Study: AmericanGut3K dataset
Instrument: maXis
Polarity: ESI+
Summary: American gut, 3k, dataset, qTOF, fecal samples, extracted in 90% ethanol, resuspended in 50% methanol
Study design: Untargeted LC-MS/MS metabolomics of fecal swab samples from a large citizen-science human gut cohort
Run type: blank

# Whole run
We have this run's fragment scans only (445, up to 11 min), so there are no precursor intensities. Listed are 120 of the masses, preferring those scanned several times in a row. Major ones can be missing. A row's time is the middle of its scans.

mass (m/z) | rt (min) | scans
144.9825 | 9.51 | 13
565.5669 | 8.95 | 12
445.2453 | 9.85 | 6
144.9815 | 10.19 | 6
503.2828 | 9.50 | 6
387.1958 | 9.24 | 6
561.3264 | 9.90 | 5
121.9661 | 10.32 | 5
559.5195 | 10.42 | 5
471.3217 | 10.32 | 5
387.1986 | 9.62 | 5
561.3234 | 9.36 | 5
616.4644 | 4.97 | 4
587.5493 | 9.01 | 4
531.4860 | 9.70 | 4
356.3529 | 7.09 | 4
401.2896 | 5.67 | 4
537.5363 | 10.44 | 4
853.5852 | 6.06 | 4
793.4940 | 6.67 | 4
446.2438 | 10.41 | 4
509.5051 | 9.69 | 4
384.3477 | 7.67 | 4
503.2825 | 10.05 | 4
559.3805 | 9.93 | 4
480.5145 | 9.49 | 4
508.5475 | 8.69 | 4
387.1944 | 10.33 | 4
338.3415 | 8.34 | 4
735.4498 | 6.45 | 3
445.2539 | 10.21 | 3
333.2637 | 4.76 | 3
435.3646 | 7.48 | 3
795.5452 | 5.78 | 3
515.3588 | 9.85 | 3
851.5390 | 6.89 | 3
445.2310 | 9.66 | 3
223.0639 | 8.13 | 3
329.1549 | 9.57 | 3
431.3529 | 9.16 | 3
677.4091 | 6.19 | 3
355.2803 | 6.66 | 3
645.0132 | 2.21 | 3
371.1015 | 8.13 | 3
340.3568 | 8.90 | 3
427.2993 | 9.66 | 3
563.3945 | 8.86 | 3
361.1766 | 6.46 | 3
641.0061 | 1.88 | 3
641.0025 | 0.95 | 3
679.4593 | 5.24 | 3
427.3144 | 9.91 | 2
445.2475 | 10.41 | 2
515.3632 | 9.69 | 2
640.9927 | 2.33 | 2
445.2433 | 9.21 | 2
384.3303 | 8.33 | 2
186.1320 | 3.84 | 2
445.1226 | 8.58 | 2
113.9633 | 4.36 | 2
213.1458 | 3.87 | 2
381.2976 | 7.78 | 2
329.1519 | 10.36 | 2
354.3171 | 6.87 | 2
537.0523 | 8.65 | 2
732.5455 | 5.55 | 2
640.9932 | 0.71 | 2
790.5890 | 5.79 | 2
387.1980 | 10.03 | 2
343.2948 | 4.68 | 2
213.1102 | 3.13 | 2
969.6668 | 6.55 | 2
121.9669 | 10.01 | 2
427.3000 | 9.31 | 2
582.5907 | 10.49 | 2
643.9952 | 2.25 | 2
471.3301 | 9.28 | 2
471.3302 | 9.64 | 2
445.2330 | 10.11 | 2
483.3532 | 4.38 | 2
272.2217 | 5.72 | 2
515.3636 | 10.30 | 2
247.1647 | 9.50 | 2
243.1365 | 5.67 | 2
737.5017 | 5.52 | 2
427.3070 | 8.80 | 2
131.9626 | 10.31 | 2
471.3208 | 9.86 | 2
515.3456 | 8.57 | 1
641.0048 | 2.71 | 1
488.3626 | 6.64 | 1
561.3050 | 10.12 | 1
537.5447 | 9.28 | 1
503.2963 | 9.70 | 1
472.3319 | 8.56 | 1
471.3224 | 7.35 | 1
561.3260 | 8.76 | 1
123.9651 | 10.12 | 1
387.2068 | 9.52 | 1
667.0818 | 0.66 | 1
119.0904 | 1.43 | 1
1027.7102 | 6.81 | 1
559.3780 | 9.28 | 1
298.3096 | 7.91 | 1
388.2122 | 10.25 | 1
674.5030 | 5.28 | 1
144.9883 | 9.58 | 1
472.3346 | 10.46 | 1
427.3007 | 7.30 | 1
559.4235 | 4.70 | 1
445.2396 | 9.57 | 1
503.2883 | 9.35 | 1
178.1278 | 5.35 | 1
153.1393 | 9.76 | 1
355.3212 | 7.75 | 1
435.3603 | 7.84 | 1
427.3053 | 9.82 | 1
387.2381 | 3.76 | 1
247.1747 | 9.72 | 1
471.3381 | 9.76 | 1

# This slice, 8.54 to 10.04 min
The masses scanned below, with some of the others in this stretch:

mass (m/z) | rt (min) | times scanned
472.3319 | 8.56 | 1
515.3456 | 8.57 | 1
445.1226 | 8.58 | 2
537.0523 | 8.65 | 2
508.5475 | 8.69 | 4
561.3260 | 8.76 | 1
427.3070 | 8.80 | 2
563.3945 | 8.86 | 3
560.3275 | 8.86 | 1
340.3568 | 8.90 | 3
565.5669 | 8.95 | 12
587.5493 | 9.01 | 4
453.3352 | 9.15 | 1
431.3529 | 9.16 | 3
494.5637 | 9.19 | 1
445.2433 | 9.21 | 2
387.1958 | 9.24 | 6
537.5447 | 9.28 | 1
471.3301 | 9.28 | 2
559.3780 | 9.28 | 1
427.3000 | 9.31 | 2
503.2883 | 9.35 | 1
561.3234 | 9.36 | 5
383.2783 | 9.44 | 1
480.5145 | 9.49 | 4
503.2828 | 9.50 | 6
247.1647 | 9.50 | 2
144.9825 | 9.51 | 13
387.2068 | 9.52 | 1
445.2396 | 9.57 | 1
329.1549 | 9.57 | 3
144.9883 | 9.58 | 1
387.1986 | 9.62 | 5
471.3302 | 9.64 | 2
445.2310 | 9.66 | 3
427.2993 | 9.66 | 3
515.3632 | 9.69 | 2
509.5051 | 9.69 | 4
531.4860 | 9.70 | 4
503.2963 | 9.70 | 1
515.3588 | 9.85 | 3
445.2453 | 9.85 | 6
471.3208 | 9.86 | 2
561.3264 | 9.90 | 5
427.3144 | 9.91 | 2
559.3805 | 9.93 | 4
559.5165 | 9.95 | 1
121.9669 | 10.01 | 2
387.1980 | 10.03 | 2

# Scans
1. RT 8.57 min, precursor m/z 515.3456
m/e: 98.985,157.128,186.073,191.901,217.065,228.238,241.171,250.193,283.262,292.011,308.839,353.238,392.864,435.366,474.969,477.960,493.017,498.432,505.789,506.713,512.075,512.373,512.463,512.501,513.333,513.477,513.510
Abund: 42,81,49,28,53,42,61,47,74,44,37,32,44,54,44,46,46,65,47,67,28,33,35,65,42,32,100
Ion formula probably C26H53NaO6P+. This ion alone may not settle the call.

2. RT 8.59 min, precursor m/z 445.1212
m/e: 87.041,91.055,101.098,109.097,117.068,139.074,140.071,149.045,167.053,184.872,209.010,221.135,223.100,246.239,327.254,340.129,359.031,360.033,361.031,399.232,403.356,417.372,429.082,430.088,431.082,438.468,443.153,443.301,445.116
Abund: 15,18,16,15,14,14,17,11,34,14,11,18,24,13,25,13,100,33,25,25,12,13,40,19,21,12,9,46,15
Ion formula probably C20H26KN2O5S+. This scan alone may not settle the call.

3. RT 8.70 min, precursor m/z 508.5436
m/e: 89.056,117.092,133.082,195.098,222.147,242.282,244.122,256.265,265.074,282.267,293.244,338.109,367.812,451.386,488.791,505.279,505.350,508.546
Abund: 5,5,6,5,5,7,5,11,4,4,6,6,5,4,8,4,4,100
Ion formula probably C34H70NO+. This scan alone may not settle the call.

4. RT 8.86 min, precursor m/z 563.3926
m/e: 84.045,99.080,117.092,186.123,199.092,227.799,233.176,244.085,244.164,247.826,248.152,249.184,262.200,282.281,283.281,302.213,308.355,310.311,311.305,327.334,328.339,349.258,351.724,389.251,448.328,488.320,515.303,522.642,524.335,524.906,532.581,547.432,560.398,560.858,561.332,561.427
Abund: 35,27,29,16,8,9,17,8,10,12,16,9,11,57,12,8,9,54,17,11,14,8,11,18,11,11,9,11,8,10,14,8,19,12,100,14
Ion formula probably C33H55O7+. This scan alone may not settle the call. Much of the strong signal is not assigned to this ion.

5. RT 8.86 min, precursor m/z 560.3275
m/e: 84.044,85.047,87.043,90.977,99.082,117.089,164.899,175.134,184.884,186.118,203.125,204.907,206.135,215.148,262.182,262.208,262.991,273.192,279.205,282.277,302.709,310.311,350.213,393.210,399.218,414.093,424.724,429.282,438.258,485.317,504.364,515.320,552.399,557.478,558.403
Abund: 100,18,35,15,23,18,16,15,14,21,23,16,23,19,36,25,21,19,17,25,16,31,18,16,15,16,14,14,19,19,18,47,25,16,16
Low-mass fragments fit 87.043 C4H7O2+, 84.044 C4H6NO+. Possible markers: 84.044 (glutamate or glutamine fragment).

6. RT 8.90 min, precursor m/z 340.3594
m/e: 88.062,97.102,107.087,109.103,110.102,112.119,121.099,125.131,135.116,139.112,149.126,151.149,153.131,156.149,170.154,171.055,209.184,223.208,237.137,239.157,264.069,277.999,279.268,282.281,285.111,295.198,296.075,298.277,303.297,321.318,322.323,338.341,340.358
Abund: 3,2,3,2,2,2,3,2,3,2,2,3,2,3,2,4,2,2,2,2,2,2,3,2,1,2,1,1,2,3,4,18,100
Ion formula probably C22H46NO+. This scan alone may not settle the call.

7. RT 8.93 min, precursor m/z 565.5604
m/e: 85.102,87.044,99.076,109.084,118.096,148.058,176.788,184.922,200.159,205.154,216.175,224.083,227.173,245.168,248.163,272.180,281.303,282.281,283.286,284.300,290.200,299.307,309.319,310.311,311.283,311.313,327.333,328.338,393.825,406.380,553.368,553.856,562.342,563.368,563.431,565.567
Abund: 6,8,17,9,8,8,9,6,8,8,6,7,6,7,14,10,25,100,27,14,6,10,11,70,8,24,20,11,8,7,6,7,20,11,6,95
Low-mass fragments fit 87.044 C4H7O2+, 85.102 C6H13+.

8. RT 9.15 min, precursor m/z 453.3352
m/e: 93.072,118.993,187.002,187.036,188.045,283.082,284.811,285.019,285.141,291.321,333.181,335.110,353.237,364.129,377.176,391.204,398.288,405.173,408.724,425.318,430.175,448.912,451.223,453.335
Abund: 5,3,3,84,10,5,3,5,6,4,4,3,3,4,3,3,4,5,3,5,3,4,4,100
Ion formula probably C30H45O3+. This scan alone may not settle the call.

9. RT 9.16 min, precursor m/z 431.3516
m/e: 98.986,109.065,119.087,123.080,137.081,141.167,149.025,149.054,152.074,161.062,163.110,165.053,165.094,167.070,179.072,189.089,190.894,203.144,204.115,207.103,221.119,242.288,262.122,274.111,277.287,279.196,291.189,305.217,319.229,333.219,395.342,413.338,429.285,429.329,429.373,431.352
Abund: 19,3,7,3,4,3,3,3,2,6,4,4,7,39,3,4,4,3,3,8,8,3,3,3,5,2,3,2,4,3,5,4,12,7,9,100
The ion is C28H47O3+. This scan alone may not settle the call.

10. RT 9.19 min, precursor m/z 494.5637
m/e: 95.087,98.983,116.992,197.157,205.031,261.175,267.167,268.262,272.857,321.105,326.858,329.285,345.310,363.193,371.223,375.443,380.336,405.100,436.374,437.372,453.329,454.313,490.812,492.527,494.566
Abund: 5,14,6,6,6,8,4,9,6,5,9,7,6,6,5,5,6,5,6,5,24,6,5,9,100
Ion formula probably C34H72N+. This scan alone may not settle the call.

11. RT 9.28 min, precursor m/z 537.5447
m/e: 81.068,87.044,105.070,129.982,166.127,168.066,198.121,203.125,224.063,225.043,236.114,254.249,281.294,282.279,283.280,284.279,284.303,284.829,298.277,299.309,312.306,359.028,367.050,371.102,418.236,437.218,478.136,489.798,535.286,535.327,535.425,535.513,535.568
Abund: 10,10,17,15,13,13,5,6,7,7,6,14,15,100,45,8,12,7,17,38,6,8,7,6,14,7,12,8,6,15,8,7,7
Low-mass fragments fit 168.066 C8H10NO3+, 105.070 C8H9+, 87.044 C4H7O2+.

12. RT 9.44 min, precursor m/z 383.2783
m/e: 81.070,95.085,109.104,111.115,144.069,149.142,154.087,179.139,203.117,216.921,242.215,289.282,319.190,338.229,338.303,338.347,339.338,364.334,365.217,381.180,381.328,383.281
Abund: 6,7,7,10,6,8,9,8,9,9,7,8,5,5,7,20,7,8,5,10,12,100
Ion formula probably C22H39O5+. This scan alone may not settle the call.

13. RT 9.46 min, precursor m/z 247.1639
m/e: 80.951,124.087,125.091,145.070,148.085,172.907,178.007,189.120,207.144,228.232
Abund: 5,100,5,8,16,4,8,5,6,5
Ion formula probably C11H23N2O4+. This scan alone may not settle the call. (p = 0.75)

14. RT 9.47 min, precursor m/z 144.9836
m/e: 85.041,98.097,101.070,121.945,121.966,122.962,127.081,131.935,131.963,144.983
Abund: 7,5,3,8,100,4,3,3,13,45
Ion formula probably C5H2N2NaS+. This scan alone may not settle the call. Much of the strong signal is not assigned to this ion.

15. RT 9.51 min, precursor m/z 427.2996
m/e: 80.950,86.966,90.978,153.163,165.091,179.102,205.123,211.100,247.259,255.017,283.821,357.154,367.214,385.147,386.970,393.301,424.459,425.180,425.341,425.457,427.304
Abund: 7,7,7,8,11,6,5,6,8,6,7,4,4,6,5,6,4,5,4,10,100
Ion formula probably C22H44NaO6+. This scan alone may not settle the call.

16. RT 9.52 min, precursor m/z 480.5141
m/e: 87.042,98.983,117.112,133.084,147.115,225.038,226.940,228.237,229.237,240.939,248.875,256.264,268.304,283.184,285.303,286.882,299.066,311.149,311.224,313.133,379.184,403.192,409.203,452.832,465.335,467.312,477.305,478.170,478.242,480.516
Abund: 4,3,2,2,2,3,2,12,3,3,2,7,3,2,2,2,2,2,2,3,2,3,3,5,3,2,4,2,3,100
Ion formula probably C32H66NO+.

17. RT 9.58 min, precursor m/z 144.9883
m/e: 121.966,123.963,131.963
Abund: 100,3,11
Likely inorganic or metal-containing ion. (p = 0.80)

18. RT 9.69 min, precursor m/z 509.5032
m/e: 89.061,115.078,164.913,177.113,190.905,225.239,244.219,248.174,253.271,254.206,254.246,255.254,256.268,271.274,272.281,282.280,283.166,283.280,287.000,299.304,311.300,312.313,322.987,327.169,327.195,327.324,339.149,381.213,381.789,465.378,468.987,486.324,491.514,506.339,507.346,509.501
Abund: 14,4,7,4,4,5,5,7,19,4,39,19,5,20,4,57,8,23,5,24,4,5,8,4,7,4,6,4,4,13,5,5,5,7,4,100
Tentatively N-[2-(tetradecanoylamino)ethyl]hexadecanamide, CCCCCCCCCCCCCCCC(=O)NCCNC(=O)CCCCCCCCCCCCC or a related isomer (C32H64N2O2, [M+H]+). This scan alone may not settle the call. (p = 0.60).
Assigned peaks:
509.501: C32H65N2O2+ (precursor)
327.324: C21H43O2+
299.304: C18H39N2O+
282.280: C18H36NO+
271.274: C16H35N2O+
254.246: C16H32NO+

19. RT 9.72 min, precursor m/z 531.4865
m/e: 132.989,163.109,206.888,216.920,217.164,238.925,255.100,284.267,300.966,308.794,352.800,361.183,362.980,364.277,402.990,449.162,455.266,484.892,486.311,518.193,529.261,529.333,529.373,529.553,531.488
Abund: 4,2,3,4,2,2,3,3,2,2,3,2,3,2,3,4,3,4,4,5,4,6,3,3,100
Comes out with scan 18, and together they fit one molecule, C32H64N2O2, as [M+H]+ there and [M+Na]+ here. So this ion is probably C32H64N2NaO2+.

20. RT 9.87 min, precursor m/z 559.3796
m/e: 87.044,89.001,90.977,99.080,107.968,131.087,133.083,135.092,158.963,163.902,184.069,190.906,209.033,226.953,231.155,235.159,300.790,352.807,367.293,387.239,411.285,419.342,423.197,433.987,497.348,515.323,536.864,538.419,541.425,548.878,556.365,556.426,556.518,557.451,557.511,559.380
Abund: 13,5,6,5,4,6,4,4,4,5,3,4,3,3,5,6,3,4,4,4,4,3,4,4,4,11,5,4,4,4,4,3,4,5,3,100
Low-mass fragments fit 135.092 C8H11N2+, 87.044 C4H7O2+.

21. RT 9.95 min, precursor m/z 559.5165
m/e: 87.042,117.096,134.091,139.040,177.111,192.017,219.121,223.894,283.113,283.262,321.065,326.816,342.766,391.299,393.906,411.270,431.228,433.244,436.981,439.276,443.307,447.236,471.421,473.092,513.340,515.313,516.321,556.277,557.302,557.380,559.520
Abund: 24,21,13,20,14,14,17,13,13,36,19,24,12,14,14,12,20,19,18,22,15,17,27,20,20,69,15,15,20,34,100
The ion is C34H68N2NaO2+. This ion alone may not settle the call.

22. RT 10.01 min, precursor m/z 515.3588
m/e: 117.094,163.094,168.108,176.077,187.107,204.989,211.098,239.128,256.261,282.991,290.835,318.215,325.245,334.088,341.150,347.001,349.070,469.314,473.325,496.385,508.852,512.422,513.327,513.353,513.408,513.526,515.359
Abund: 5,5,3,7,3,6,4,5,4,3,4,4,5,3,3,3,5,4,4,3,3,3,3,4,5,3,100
Ion formula probably C28H51O8+. This scan alone may not settle the call.

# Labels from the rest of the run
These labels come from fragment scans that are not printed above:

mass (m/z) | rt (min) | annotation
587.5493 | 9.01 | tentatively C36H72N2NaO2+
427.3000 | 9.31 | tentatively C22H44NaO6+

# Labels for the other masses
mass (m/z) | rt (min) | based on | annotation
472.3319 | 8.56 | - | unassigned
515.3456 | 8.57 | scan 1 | tentatively C26H53NaO6P+
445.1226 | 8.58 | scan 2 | tentatively C20H26KN2O5S+
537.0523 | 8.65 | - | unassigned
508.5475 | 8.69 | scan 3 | tentatively C34H70NO+
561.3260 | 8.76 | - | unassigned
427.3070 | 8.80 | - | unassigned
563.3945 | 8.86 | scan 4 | tentatively C33H55O7+ (the spectrum may be mixed)
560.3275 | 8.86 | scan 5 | unassigned
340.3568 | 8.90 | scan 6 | tentatively C22H46NO+
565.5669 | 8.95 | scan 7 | unassigned
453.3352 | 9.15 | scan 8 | tentatively C30H45O3+
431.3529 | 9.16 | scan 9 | probably C28H47O3+
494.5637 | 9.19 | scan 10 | tentatively C34H72N+
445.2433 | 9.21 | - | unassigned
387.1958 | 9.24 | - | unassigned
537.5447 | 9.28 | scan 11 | unassigned
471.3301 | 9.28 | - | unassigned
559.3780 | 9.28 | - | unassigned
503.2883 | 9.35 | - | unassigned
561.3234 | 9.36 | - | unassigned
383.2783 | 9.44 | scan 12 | tentatively C22H39O5+
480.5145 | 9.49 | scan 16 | tentatively C32H66NO+
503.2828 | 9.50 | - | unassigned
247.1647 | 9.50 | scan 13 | tentatively C11H23N2O4+
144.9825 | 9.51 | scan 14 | tentatively C5H2N2NaS+ (the spectrum may be mixed)
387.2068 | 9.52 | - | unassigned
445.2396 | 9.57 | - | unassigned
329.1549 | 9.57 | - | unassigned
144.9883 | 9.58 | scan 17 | probably an inorganic or metal-containing ion
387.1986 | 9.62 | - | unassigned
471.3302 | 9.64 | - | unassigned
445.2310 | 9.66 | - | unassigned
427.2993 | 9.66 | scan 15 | tentatively C22H44NaO6+
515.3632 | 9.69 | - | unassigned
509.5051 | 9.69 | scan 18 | tentatively N-[2-(tetradecanoylamino)ethyl]hexadecanamide or an isomer, C32H64N2O2 [M+H]+, usually a lab contaminant
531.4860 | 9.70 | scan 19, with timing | probably [M+Na]+ of the molecule that gives 509.5051 (C32H64N2O2), usually a lab contaminant
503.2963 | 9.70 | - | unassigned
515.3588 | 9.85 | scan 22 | tentatively C28H51O8+
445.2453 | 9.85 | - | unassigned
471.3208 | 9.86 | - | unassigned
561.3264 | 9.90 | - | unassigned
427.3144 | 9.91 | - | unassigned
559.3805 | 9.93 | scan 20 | unassigned
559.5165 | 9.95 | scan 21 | probably C34H68N2NaO2+
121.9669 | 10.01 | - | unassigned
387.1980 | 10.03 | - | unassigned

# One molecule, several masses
- At 9.69 min, 2 masses probably come from one molecule, tentatively N-[2-(tetradecanoylamino)ethyl]hexadecanamide or an isomer (C32H64N2O2), usually a lab contaminant: 509.5051 [M+H]+ and 531.4860 [M+Na]+.